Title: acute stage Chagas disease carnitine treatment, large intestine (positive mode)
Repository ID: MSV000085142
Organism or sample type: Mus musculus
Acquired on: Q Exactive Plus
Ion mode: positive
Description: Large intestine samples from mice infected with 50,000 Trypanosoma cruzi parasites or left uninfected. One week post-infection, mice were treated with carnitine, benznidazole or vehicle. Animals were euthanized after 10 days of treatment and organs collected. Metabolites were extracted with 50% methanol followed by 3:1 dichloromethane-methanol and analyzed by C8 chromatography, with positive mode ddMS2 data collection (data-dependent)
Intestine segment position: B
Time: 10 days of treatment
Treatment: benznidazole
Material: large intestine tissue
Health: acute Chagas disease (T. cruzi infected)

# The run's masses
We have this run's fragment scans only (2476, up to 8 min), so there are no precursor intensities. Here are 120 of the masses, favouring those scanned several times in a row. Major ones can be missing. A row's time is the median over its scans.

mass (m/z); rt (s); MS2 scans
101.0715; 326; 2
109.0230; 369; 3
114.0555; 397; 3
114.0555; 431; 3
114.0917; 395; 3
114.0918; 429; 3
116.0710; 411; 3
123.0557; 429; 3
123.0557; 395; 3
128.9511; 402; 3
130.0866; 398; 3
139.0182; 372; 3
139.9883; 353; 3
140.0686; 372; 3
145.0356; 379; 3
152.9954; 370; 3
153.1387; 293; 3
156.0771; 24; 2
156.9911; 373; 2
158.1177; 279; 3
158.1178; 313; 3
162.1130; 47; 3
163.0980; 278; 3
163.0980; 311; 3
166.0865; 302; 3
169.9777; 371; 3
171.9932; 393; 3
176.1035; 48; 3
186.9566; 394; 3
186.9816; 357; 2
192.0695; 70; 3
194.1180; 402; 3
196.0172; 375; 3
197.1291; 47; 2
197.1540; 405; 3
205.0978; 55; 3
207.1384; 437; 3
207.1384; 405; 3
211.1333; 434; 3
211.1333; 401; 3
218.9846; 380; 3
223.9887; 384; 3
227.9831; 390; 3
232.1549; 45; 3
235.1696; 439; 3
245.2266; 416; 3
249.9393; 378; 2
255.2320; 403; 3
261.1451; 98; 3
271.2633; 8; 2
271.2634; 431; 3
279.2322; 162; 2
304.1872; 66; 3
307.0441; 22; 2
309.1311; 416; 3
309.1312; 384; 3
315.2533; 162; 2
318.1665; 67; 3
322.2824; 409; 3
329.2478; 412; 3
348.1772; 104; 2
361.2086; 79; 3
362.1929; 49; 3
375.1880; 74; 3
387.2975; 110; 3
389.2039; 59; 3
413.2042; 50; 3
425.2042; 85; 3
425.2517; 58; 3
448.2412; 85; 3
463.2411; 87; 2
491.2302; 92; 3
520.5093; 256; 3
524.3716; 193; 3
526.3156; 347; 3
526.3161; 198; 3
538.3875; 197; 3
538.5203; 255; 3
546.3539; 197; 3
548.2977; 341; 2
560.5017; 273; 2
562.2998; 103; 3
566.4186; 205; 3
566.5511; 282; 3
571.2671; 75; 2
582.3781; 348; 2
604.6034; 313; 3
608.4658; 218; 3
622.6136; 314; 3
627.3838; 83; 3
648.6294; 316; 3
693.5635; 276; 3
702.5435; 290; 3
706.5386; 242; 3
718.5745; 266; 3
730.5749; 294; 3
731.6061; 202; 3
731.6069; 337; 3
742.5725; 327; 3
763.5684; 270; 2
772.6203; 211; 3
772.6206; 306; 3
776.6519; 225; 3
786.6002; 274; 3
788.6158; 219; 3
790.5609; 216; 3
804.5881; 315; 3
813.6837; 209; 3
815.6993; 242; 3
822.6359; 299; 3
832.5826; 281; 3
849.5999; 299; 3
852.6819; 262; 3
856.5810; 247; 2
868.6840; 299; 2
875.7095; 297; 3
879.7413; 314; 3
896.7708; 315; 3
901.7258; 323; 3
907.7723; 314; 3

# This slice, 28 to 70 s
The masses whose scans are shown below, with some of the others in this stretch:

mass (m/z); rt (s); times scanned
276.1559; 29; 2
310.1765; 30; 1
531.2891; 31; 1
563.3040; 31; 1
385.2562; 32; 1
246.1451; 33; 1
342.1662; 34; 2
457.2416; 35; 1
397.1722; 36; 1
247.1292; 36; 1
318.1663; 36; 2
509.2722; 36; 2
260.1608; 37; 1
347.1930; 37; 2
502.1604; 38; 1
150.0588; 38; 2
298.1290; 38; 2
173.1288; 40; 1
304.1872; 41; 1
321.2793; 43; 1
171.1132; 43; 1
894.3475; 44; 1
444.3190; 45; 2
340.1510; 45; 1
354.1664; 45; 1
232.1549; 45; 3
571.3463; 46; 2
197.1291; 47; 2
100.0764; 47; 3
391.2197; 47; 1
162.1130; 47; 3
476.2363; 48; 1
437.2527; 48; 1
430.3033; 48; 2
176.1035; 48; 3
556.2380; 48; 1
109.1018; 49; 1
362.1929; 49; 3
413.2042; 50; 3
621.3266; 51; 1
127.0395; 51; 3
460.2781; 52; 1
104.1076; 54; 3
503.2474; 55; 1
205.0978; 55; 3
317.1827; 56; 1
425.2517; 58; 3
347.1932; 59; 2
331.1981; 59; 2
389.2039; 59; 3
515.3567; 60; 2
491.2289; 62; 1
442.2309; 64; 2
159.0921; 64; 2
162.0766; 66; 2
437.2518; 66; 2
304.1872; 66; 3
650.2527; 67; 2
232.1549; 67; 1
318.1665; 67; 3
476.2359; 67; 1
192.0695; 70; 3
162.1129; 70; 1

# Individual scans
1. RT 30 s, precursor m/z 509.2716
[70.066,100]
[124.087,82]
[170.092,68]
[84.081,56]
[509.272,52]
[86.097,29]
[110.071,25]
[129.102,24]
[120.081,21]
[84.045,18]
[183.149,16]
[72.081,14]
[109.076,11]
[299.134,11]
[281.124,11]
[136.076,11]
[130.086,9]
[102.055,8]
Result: C23H37N6O7+; most likely C23H36N6O7 as [M+H]+. No structure assigned. Class: Polypeptides.
Chance of each structure for C23H36N6O7 [M+H]+: CCC(C)C(NC(=O)C1CCCN1)C(=O)NC(CCC(=O)O)C(=O)NC(Cc1cn(C)cn1)C(=O)O (in silico) 16% | CC(C)CC(NC(=O)C1CCCN1)C(=O)NC(CCC(=O)O)C(=O)NC(Cc1cn(C)cn1)C(=O)O (in silico) 5% | not listed 79%
Fragment ions: 509.272 = C23H37N6O7+ (precursor) | 281.124 = C12H17N4O4+ | 183.149 = C10H19N2O+ | 170.092 = C7H12N3O2+ | 136.076 = C8H10NO+ | 130.086 = C6H12NO2+ | 129.102 = C6H13N2O+ | 124.087 = C6H10N3+ | 120.081 = C8H10N+ | 110.071 = C5H8N3+ | 109.076 = C6H9N2+ | 102.055 = C4H8NO2+ | 86.097 = C5H12N+ | 84.081 = C5H10N+ | 84.045 = C4H6NO+ | 72.081 = C4H10N+ | 70.066 = C4H8N+

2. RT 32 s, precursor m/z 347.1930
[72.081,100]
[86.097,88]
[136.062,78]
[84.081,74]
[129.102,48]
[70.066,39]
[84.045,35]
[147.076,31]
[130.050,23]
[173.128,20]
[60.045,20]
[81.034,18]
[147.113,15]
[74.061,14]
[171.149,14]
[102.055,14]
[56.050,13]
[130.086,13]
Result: [M+H]+ of C14H26N4O6; a weak lead is Gln-Leu-Ser, CC(C)CC(NC(=O)C(N)CCC(N)=O)C(=O)NC(CO)C(=O)O or something close to it.
Fragment ions: 173.128 = C8H17N2O2+ | 171.149 = C9H19N2O+ | 147.113 = C6H15N2O2+ | 147.076 = C5H11N2O3+ | 136.062 = C4H10NO4+ | 130.086 = C6H12NO2+ | 130.050 = C5H8NO3+ | 129.102 = C6H13N2O+ | 102.055 = C4H8NO2+ | 86.097 = C5H12N+ | 84.081 = C5H10N+ | 84.045 = C4H6NO+ | 81.034 = C5H5O+ | 74.061 = C3H8NO+ | 72.081 = C4H10N+ | 70.066 = C4H8N+ | 60.045 = C2H6NO+ | 56.050 = C3H6N+

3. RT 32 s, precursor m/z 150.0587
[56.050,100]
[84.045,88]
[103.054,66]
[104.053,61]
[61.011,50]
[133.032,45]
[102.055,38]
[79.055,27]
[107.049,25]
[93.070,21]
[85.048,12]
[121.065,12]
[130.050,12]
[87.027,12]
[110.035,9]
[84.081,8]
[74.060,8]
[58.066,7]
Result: Composition C5H12NO2S+; not identified further. Class: Carboxylic acids and derivatives.
Fragment ions: 133.032 = C5H9O2S+ | 104.053 = C4H10NS+ | 102.055 = C4H8NO2+ | 87.027 = C4H7S+ | 84.081 = C5H10N+ | 84.045 = C4H6NO+ | 74.060 = C3H8NO+ | 61.011 = C2H5S+ | 58.066 = C3H8N+ | 56.050 = C3H6N+

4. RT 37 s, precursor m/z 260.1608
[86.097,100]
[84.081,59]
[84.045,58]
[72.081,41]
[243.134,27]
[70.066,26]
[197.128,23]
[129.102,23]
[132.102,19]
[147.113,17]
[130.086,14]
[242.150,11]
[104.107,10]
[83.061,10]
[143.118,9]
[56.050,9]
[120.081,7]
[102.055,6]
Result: C11H22N3O4+; most likely C11H21N3O4 as [M+H]+. No structure assigned. Class: Carboxylic acids and derivatives.
Chance of each structure for C11H21N3O4 [M+H]+: Gln-Ile, CCC(C)C(NC(=O)C(N)CCC(N)=O)C(=O)O 32% | Gln-Leu, CC(C)CC(NC(=O)C(N)CCC(N)=O)C(=O)O 4% | not listed 64%
Fragment ions: 243.134 = C11H19N2O4+ | 242.150 = C11H20N3O3+ | 197.128 = C10H17N2O2+ | 147.113 = C6H15N2O2+ | 143.118 = C7H15N2O+ | 132.102 = C6H14NO2+ | 130.086 = C6H12NO2+ | 129.102 = C6H13N2O+ | 120.081 = C8H10N+ | 104.107 = C5H14NO+ | 102.055 = C4H8NO2+ | 86.097 = C5H12N+ | 84.081 = C5H10N+ | 84.045 = C4H6NO+ | 83.061 = C4H7N2+ | 72.081 = C4H10N+ | 70.066 = C4H8N+ | 56.050 = C3H6N+

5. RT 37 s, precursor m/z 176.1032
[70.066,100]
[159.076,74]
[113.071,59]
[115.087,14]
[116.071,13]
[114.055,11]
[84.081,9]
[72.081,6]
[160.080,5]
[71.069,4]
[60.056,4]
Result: Putatively Citrulline (C6H13N3O3, [M+H]+): NC(=O)NCCCC(N)C(=O)O Regioisomers cannot be ruled out by MS2. Class: Organic acids and derivatives > Carboxylic acids and derivatives.
Fragment ions: 159.076 = C6H11N2O3+ | 116.071 = C5H10NO2+ (*CCCC(N)C(=O)O) | 115.087 = C5H11N2O+ | 114.055 = C5H8NO2+ | 113.071 = C5H9N2O+ | 70.066 = C4H8N+

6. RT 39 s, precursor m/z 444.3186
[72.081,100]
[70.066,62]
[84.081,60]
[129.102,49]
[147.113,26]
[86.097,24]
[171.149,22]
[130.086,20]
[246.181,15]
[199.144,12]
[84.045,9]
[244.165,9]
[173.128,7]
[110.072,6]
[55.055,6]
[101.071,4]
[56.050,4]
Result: C21H42N5O5+; most likely C21H41N5O5 as [M+H]+. No structure assigned. Class: Polypeptides.
Chance of each structure for C21H41N5O5 [M+H]+: CC(C)C(N)C(=O)NC(C(=O)NC(C(=O)NC(CCCCN)C(=O)O)C(C)C)C(C)C (in silico) 16% | not listed 84%
Fragment ions: 246.181 = C11H24N3O3+ | 244.165 = C11H22N3O3+ | 199.144 = C10H19N2O2+ | 173.128 = C8H17N2O2+ | 171.149 = C9H19N2O+ | 147.113 = C6H15N2O2+ | 130.086 = C6H12NO2+ | 129.102 = C6H13N2O+ | 110.072 = C5H8N3+ | 101.071 = C4H9N2O+ | 86.097 = C5H12N+ | 84.081 = C5H10N+ | 84.045 = C4H6NO+ | 72.081 = C4H10N+ | 70.066 = C4H8N+ | 56.050 = C3H6N+ | 55.055 = C4H7+

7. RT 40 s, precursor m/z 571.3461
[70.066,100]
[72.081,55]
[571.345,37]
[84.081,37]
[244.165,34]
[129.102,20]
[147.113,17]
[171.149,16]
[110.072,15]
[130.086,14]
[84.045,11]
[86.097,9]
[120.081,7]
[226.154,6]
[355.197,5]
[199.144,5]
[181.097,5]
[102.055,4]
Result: C26H47N6O8+; most likely C26H46N6O8 as [M+H]+. No structure assigned.
Chance of each structure for C26H46N6O8 [M+H]+: CC(C)C(N)C(=O)NC(C(=O)NC(CCC(=O)O)C(=O)N1CCCC1C(=O)NC(CCCCN)C(=O)O)C(C)C (in silico) 19% | CC(C)CC(NC(=O)C(N)C(C)C)C(=O)NC(CC(=O)O)C(=O)N1CCCC1C(=O)NC(CCCCN)C(=O)O 3% | not listed 78%
Fragment ions: 571.345 = C26H47N6O8+ (precursor) | 355.197 = C16H27N4O5+ | 199.144 = C10H19N2O2+ | 181.097 = C9H13N2O2+ | 171.149 = C9H19N2O+ | 147.113 = C6H15N2O2+ | 130.086 = C6H12NO2+ | 129.102 = C6H13N2O+ | 120.081 = C8H10N+ | 110.072 = C5H8N3+ | 102.055 = C4H8NO2+ | 86.097 = C5H12N+ | 84.081 = C5H10N+ | 84.045 = C4H6NO+ | 72.081 = C4H10N+ | 70.066 = C4H8N+

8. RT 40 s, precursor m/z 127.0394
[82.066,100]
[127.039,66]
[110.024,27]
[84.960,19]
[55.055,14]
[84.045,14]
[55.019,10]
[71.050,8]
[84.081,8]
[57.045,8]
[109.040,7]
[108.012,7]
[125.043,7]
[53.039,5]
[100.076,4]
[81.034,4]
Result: Tentative composition C6H7O3+.

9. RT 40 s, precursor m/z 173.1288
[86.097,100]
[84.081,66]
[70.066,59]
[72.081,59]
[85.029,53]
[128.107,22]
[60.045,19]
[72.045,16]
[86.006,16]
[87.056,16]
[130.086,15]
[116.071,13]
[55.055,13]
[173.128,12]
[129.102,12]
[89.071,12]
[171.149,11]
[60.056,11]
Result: Composition C8H17N2O2+; not identified further. Possibly formed in the source.
Fragment ions: 173.128 = C8H17N2O2+ (precursor) | 130.086 = C6H12NO2+ | 129.102 = C6H13N2O+ | 128.107 = C7H14NO+ | 116.071 = C5H10NO2+ | 89.071 = C3H9N2O+ | 87.056 = C3H7N2O+ | 86.097 = C5H12N+ | 85.029 = C4H5O2+ | 84.081 = C5H10N+ | 72.081 = C4H10N+ | 72.045 = C3H6NO+ | 70.066 = C4H8N+ | 60.045 = C2H6NO+ | 55.055 = C4H7+

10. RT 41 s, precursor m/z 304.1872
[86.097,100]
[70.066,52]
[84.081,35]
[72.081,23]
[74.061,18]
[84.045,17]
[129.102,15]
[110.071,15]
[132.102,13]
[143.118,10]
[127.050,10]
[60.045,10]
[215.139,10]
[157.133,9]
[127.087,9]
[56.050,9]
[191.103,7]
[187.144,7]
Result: C13H26N3O5+; most likely C13H25N3O5 as [M+H]+. No structure assigned.
Fragment ions: 215.139 = C10H19N2O3+ | 191.103 = C7H15N2O4+ | 187.144 = C9H19N2O2+ | 157.133 = C8H17N2O+ | 143.118 = C7H15N2O+ | 132.102 = C6H14NO2+ | 129.102 = C6H13N2O+ | 127.087 = C6H11N2O+ | 127.050 = C5H7N2O2+ | 110.071 = C5H8N3+ | 86.097 = C5H12N+ | 84.081 = C5H10N+ | 84.045 = C4H6NO+ | 74.061 = C3H8NO+ | 72.081 = C4H10N+ | 70.066 = C4H8N+ | 60.045 = C2H6NO+ | 56.050 = C3H6N+

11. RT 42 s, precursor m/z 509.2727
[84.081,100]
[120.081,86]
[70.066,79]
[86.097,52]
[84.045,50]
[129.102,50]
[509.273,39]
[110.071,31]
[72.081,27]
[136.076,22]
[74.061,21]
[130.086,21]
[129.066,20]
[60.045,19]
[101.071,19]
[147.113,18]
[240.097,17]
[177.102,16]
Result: C23H37N6O7+; most likely C23H36N6O7 as [M+H]+. No structure assigned. Class: Polypeptides. This scan alone may not settle the call.
Chance of each structure for C23H36N6O7 [M+H]+: CCC(C)C(NC(=O)C1CCCN1)C(=O)NC(CCC(=O)O)C(=O)NC(Cc1cn(C)cn1)C(=O)O (in silico) 13% | CC(C)CC(NC(=O)C1CCCN1)C(=O)NC(CCC(=O)O)C(=O)NC(Cc1cn(C)cn1)C(=O)O (in silico) 4% | not listed 83%
Fragment ions: 509.273 = C23H37N6O7+ (precursor) | 177.102 = C10H13N2O+ | 147.113 = C6H15N2O2+ | 136.076 = C8H10NO+ | 130.086 = C6H12NO2+ | 129.102 = C6H13N2O+ | 129.066 = C5H9N2O2+ | 120.081 = C8H10N+ | 110.071 = C5H8N3+ | 101.071 = C4H9N2O+ | 86.097 = C5H12N+ | 84.081 = C5H10N+ | 84.045 = C4H6NO+ | 74.061 = C3H8NO+ | 72.081 = C4H10N+ | 70.066 = C4H8N+ | 60.045 = C2H6NO+

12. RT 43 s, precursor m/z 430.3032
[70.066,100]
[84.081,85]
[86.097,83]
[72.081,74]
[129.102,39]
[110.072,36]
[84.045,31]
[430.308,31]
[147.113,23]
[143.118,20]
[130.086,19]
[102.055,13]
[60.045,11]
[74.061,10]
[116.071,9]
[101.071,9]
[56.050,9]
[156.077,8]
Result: C20H40N5O5+; most likely C20H39N5O5 as [M+H]+. No structure assigned. Class: Polypeptides.
Fragment ions: 430.308 = C20H40N5O5+ (precursor) | 156.077 = C6H10N3O2+ | 147.113 = C6H15N2O2+ | 143.118 = C7H15N2O+ | 130.086 = C6H12NO2+ | 129.102 = C6H13N2O+ | 116.071 = C5H10NO2+ | 110.072 = C5H8N3+ | 102.055 = C4H8NO2+ | 101.071 = C4H9N2O+ | 86.097 = C5H12N+ | 84.081 = C5H10N+ | 84.045 = C4H6NO+ | 74.061 = C3H8NO+ | 72.081 = C4H10N+ | 70.066 = C4H8N+ | 60.045 = C2H6NO+ | 56.050 = C3H6N+

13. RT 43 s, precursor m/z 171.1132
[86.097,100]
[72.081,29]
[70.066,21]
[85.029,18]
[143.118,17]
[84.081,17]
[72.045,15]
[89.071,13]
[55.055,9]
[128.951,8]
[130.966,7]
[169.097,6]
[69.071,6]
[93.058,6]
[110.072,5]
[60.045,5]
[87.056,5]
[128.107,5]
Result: Composition C8H15N2O2+; not identified further.
Chance of each structure: Gly-Ile, CCC(C)C(NC(=O)CN)C(=O)O as [M+H-H2O]+ 12% | 3-(2-methylpropyl)piperazine-2,5-dione, CC(C)CC1NC(=O)CNC1=O as [M+H]+ 8% | 2-methyl-5-propan-2-yl-2,5-dihydropyrazine-3,6-diol, CC1N=C(O)C(C(C)C)N=C1O as [M+H]+ 4% | CCC(C)C1NC(=O)CNC1=O as [M+H]+ 4% | not listed 72%
Fragment ions: 143.118 = C7H15N2O+ | 128.107 = C7H14NO+ | 89.071 = C3H9N2O+ | 87.056 = C3H7N2O+ | 86.097 = C5H12N+ | 85.029 = C4H5O2+ | 84.081 = C5H10N+ | 72.081 = C4H10N+ | 72.045 = C3H6NO+ | 70.066 = C4H8N+ | 69.071 = C5H9+ | 60.045 = C2H6NO+ | 55.055 = C4H7+

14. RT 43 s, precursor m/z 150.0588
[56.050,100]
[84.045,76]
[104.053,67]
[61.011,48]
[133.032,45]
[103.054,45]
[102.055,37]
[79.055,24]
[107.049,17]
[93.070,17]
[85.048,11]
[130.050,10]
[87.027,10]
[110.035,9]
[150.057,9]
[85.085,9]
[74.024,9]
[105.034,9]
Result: Formula C5H11NO2S, ion [M+H]+. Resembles Methionine (CSCCC(N)C(=O)O) but not peak for peak; possibly an isomer. (Carboxylic acids and derivatives).
Fragment ions: 150.057 = C5H12NO2S+ (precursor) | 133.032 = C5H9O2S+ | 104.053 = C4H10NS+ | 102.055 = C4H8NO2+ | 87.027 = C4H7S+ | 84.045 = C4H6NO+ | 74.024 = C2H4NO2+ | 61.011 = C2H5S+ | 56.050 = C3H6N+

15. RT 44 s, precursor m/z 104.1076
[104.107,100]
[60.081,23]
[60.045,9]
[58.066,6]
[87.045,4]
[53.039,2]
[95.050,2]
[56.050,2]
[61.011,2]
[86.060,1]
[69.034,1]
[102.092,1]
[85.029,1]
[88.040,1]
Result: Tentative composition C5H14NO+.
Fragment ions: 104.107 = C5H14NO+ (precursor) | 60.081 = C3H10N+ | 60.045 = C2H6NO+ | 58.066 = C3H8N+ | 56.050 = C3H6N+ | 53.039 = C4H5+

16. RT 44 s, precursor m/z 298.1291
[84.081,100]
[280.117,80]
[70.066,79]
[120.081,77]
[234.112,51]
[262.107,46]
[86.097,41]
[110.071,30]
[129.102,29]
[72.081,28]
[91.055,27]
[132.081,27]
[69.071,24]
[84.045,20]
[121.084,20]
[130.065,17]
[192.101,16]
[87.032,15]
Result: C14H20NO6+; most likely C14H19NO6 as [M+H]+. No structure assigned. This scan alone may not settle the call.
Fragment ions: 280.117 = C14H18NO5+ | 262.107 = C14H16NO4+ | 234.112 = C13H16NO3+ | 192.101 = C11H14NO2+ | 132.081 = C9H10N+ | 130.065 = C9H8N+ | 120.081 = C8H10N+ | 91.055 = C7H7+ | 86.097 = C5H12N+ | 84.081 = C5H10N+ | 84.045 = C4H6NO+ | 72.081 = C4H10N+ | 70.066 = C4H8N+ | 69.071 = C5H9+

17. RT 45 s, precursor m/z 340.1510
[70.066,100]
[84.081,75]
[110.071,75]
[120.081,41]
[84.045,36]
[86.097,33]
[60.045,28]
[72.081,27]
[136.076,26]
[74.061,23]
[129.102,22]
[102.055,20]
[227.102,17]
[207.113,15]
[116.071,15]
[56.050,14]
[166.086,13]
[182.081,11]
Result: C15H22N3O6+; most likely C15H21N3O6 as [M+H]+. No structure assigned.
Chance of each structure for C15H21N3O6 [M+H]+: Ser-Ser-Phe, NC(CO)C(=O)NC(CO)C(=O)NC(Cc1ccccc1)C(=O)O 47% | not listed 53%
Fragment ions: 207.113 = C11H15N2O2+ | 182.081 = C9H12NO3+ | 166.086 = C9H12NO2+ | 136.076 = C8H10NO+ | 129.102 = C6H13N2O+ | 120.081 = C8H10N+ | 116.071 = C5H10NO2+ | 110.071 = C5H8N3+ | 102.055 = C4H8NO2+ | 86.097 = C5H12N+ | 84.081 = C5H10N+ | 84.045 = C4H6NO+ | 74.061 = C3H8NO+ | 72.081 = C4H10N+ | 70.066 = C4H8N+ | 60.045 = C2H6NO+ | 56.050 = C3H6N+

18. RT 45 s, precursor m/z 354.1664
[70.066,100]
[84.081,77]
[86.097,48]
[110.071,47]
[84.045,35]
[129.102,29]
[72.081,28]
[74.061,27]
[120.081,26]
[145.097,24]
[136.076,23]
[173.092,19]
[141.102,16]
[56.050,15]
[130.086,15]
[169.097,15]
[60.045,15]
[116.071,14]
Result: C16H24N3O6+; most likely C16H23N3O6 as [M+H]+. No structure assigned.
Fragment ions: 173.092 = C7H13N2O3+ | 169.097 = C8H13N2O2+ | 145.097 = C6H13N2O2+ | 141.102 = C7H13N2O+ | 136.076 = C8H10NO+ | 130.086 = C6H12NO2+ | 129.102 = C6H13N2O+ | 120.081 = C8H10N+ | 116.071 = C5H10NO2+ | 110.071 = C5H8N3+ | 86.097 = C5H12N+ | 84.081 = C5H10N+ | 84.045 = C4H6NO+ | 74.061 = C3H8NO+ | 72.081 = C4H10N+ | 70.066 = C4H8N+ | 60.045 = C2H6NO+ | 56.050 = C3H6N+

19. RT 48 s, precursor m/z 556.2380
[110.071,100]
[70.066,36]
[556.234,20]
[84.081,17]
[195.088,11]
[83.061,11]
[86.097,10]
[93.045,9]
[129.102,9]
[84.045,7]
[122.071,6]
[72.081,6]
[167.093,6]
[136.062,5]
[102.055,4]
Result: C22H34N7O10+; most likely C22H33N7O10 as [M+H]+. No structure assigned. Class: Polypeptides.
Chance of each structure for C22H33N7O10 [M+H]+: CC(C)CC(NC(=O)C(CC(=O)O)NC(=O)C(CC(=O)O)NC(=O)CNC(=O)C(N)Cc1cnc[nH]1)C(=O)O (in silico) 8% | CCC(C)C(NC(=O)C(CC(=O)O)NC(=O)C(CC(=O)O)NC(=O)CNC(=O)C(N)Cc1cnc[nH]1)C(=O)O (in silico) 6% | not listed 86%
Fragment ions: 556.234 = C22H34N7O10+ (precursor) | 129.102 = C6H13N2O+ | 122.071 = C6H8N3+ | 110.071 = C5H8N3+ | 102.055 = C4H8NO2+ | 93.045 = C5H5N2+ | 86.097 = C5H12N+ | 84.081 = C5H10N+ | 84.045 = C4H6NO+ | 83.061 = C4H7N2+ | 72.081 = C4H10N+ | 70.066 = C4H8N+

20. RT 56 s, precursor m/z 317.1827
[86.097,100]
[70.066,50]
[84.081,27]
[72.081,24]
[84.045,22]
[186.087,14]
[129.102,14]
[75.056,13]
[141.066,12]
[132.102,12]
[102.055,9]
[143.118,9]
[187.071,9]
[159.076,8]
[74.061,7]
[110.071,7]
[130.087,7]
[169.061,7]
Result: C13H25N4O5+; most likely C13H24N4O5 as [M+H]+. No structure assigned.
Chance of each structure for C13H24N4O5 [M+H]+: Gln-Gly-Ile, CCC(C)C(NC(=O)CNC(=O)C(N)CCC(N)=O)C(=O)O 9% | Gln-Gly-Leu, CC(C)CC(NC(=O)CNC(=O)C(N)CCC(N)=O)C(=O)O 5% | not listed 86%
Fragment ions: 187.071 = C7H11N2O4+ | 186.087 = C7H12N3O3+ | 169.061 = C7H9N2O3+ | 159.076 = C6H11N2O3+ | 143.118 = C7H15N2O+ | 141.066 = C6H9N2O2+ | 132.102 = C6H14NO2+ | 130.087 = C6H12NO2+ | 129.102 = C6H13N2O+ | 110.071 = C5H8N3+ | 102.055 = C4H8NO2+ | 86.097 = C5H12N+ | 84.081 = C5H10N+ | 84.045 = C4H6NO+ | 75.056 = C2H7N2O+ | 74.061 = C3H8NO+ | 72.081 = C4H10N+ | 70.066 = C4H8N+

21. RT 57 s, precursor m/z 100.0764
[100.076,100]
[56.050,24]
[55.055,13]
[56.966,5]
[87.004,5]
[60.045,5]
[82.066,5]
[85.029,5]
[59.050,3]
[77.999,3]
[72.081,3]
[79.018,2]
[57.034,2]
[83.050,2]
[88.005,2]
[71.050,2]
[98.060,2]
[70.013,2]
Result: Composition C5H10NO+; not identified further.
Chance of each structure for C5H11NO2 [M+H-H2O]+: 5-aminopentanoate, NCCCCC(=O)O 11% | not listed 89%
Fragment ions: 100.076 = C5H10NO+ (precursor) | 83.050 = C5H7O+ | 82.066 = C5H8N+ | 72.081 = C4H10N+ | 71.050 = C4H7O+ | 60.045 = C2H6NO+ | 59.050 = C3H7O+ | 57.034 = C3H5O+ | 56.050 = C3H6N+ | 55.055 = C4H7+

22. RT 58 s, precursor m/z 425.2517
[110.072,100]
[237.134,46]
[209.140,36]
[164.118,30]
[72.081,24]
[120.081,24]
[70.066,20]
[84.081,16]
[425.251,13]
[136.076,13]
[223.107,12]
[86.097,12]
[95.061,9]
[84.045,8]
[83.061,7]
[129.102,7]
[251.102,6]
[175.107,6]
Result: C19H33N6O5+; most likely C19H32N6O5 as [M+H]+. No structure assigned. Class: Polypeptides.
Chance of each structure for C19H32N6O5 [M+H]+: CCC(C)C(NC(=O)C(NC(=O)C(N)Cc1cnc[nH]1)C(C)C)C(=O)NCC(=O)O (in silico) 12% | CC(C)CC(NC(=O)C(NC(=O)C(N)Cc1cnc[nH]1)C(C)C)C(=O)NCC(=O)O (in silico) 7% | not listed 81%
Fragment ions: 425.251 = C19H33N6O5+ (precursor) | 251.102 = C12H15N2O4+ | 237.134 = C11H17N4O2+ | 223.107 = C11H15N2O3+ | 175.107 = C7H15N2O3+ | 164.118 = C9H14N3+ | 136.076 = C8H10NO+ | 129.102 = C6H13N2O+ | 120.081 = C8H10N+ | 110.072 = C5H8N3+ | 95.061 = C5H7N2+ | 86.097 = C5H12N+ | 84.081 = C5H10N+ | 84.045 = C4H6NO+ | 83.061 = C4H7N2+ | 72.081 = C4H10N+ | 70.066 = C4H8N+

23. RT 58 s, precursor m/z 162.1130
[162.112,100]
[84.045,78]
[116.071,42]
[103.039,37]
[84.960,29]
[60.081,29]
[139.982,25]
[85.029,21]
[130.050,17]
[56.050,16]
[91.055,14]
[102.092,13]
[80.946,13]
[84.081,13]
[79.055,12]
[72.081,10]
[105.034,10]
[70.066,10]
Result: Composition C7H16NO3+; not identified further.
Fragment ions: 162.112 = C7H16NO3+ (precursor) | 116.071 = C5H10NO2+ | 103.039 = C4H7O3+ | 102.092 = C5H12NO+ | 91.055 = C7H7+ | 85.029 = C4H5O2+ | 84.081 = C5H10N+ | 84.045 = C4H6NO+ | 79.055 = C6H7+ | 72.081 = C4H10N+ | 70.066 = C4H8N+ | 60.081 = C3H10N+ | 56.050 = C3H6N+

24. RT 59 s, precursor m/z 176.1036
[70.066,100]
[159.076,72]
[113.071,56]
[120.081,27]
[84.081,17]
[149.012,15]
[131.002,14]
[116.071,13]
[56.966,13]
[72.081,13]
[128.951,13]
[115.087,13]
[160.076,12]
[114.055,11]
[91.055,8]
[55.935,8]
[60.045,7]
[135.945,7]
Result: Level 3: C6H13N3O3 | [M+H]+ | Citrulline or isomer | NC(=O)NCCCC(N)C(=O)O. Compound class: Carboxylic acids and derivatives.
Fragment ions: 159.076 = C6H11N2O3+ | 116.071 = C5H10NO2+ | 115.087 = C5H11N2O+ | 114.055 = C5H8NO2+ | 113.071 = C5H9N2O+ | 70.066 = C4H8N+

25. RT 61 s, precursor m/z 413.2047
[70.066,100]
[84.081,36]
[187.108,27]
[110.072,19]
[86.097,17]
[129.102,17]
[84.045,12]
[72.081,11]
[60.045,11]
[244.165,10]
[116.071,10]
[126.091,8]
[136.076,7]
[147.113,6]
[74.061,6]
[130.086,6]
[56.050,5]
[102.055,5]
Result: C18H29N4O7+; most likely C18H28N4O7 as [M+H]+. No structure assigned. Class: Polypeptides.
Chance of each structure for C18H28N4O7 [M+H]+: CC(NC(=O)C1CCCN1C(=O)C(CCC(=O)O)NC(=O)C1CCCN1)C(=O)O (in silico) 20% | not listed 80%
Fragment ions: 244.165 = C11H22N3O3+ | 187.108 = C8H15N2O3+ | 147.113 = C6H15N2O2+ | 136.076 = C8H10NO+ | 130.086 = C6H12NO2+ | 129.102 = C6H13N2O+ | 126.091 = C7H12NO+ | 116.071 = C5H10NO2+ | 110.072 = C5H8N3+ | 102.055 = C4H8NO2+ | 86.097 = C5H12N+ | 84.081 = C5H10N+ | 84.045 = C4H6NO+ | 74.061 = C3H8NO+ | 72.081 = C4H10N+ | 70.066 = C4H8N+ | 60.045 = C2H6NO+ | 56.050 = C3H6N+

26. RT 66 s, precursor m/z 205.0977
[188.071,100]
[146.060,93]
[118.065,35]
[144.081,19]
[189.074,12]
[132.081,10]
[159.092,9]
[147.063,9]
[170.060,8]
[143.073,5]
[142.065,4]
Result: [M+H]+ of Tryptophan (C11H12N2O2); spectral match. NC(Cc1c[nH]c2ccccc12)C(=O)O No standard was run, so an isomer is possible. Belongs to Organoheterocyclic compounds > Indoles and derivatives.
Fragment ions: 188.071 = C11H10NO2+ | 170.060 = C11H8NO+ | 159.092 = C10H11N2+ tryptophan immonium | 146.060 = C9H8NO+ | 144.081 = C10H10N+ | 142.065 = C10H8N+ | 132.081 = C9H10N+ (*Cc1c[nH]c2ccccc12) | 118.065 = C8H8N+ (*c1c[nH]c2ccccc12)

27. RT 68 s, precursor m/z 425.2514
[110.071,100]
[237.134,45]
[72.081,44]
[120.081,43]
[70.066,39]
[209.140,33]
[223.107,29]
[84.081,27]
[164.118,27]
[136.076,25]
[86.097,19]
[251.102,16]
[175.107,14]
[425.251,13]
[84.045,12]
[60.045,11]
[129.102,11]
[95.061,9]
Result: C19H33N6O5+; most likely C19H32N6O5 as [M+H]+. No structure assigned. Class: Polypeptides.
Chance of each structure for C19H32N6O5 [M+H]+: CCC(C)C(NC(=O)C(NC(=O)C(N)Cc1cnc[nH]1)C(C)C)C(=O)NCC(=O)O (in silico) 8% | CC(C)CC(NC(=O)C(NC(=O)C(N)Cc1cnc[nH]1)C(C)C)C(=O)NCC(=O)O (in silico) 7% | not listed 85%
Fragment ions: 425.251 = C19H33N6O5+ (precursor) | 237.134 = C11H17N4O2+ | 223.107 = C11H15N2O3+ | 164.118 = C9H14N3+ | 136.076 = C8H10NO+ | 129.102 = C6H13N2O+ | 120.081 = C8H10N+ | 110.071 = C5H8N3+ | 95.061 = C5H7N2+ | 86.097 = C5H12N+ | 84.081 = C5H10N+ | 84.045 = C4H6NO+ | 72.081 = C4H10N+ | 70.066 = C4H8N+ | 60.045 = C2H6NO+

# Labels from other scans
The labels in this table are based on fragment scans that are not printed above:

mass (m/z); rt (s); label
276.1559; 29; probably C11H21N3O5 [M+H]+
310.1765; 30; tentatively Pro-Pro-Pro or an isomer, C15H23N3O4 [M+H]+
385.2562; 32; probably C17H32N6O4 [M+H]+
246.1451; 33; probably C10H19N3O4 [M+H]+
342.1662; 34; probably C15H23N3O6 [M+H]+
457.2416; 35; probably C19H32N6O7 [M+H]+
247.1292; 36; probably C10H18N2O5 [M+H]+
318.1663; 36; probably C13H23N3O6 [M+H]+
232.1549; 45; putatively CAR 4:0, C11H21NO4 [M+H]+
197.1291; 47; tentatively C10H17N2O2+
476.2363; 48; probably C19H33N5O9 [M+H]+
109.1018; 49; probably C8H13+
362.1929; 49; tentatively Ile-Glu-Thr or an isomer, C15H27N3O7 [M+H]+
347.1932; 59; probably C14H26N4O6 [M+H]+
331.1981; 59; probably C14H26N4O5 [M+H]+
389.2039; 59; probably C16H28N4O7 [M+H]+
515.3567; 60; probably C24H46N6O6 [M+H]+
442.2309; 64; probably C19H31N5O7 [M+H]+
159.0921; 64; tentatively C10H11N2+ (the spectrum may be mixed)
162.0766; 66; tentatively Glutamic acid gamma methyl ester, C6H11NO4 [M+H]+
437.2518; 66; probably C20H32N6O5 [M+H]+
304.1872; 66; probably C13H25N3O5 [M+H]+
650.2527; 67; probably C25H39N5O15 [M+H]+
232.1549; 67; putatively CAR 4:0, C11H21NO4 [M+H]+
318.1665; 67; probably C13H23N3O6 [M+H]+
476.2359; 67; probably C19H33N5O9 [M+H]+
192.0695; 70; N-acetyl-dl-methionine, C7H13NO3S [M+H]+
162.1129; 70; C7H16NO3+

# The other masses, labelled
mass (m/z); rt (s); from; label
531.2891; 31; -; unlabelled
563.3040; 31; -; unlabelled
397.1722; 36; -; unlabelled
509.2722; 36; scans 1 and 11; probably C23H36N6O7 [M+H]+
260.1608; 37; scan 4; probably C11H21N3O4 [M+H]+
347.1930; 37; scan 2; tentatively Gln-Leu-Ser or an isomer, C14H26N4O6 [M+H]+
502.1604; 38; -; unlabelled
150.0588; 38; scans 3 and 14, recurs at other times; tentatively Methionine or an isomer, C5H11NO2S [M+H]+ (perhaps background, or a peak's tail)
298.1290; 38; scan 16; probably C14H19NO6 [M+H]+
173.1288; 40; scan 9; C8H17N2O2+
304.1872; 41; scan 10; probably C13H25N3O5 [M+H]+
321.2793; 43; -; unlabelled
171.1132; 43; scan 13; C8H15N2O2+
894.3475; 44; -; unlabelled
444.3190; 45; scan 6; probably C21H41N5O5 [M+H]+
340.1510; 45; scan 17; probably C15H21N3O6 [M+H]+
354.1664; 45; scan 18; probably C16H23N3O6 [M+H]+
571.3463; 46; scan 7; probably C26H46N6O8 [M+H]+
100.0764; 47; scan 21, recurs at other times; C5H10NO+ (perhaps background, or a peak's tail)
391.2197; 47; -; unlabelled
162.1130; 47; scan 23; C7H16NO3+
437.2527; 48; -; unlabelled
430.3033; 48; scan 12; probably C20H39N5O5 [M+H]+
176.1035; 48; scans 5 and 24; putatively Citrulline, C6H13N3O3 [M+H]+
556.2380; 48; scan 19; probably C22H33N7O10 [M+H]+
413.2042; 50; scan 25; probably C18H28N4O7 [M+H]+
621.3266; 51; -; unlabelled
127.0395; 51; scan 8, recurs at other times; tentatively C6H7O3+ (perhaps background, or a peak's tail)
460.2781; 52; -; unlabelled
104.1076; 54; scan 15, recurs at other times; tentatively C5H14NO+ (perhaps background, or a peak's tail)
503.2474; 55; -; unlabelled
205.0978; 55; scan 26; putatively Tryptophan, C11H12N2O2 [M+H]+
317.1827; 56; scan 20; probably C13H24N4O5 [M+H]+
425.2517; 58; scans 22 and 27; probably C19H32N6O5 [M+H]+
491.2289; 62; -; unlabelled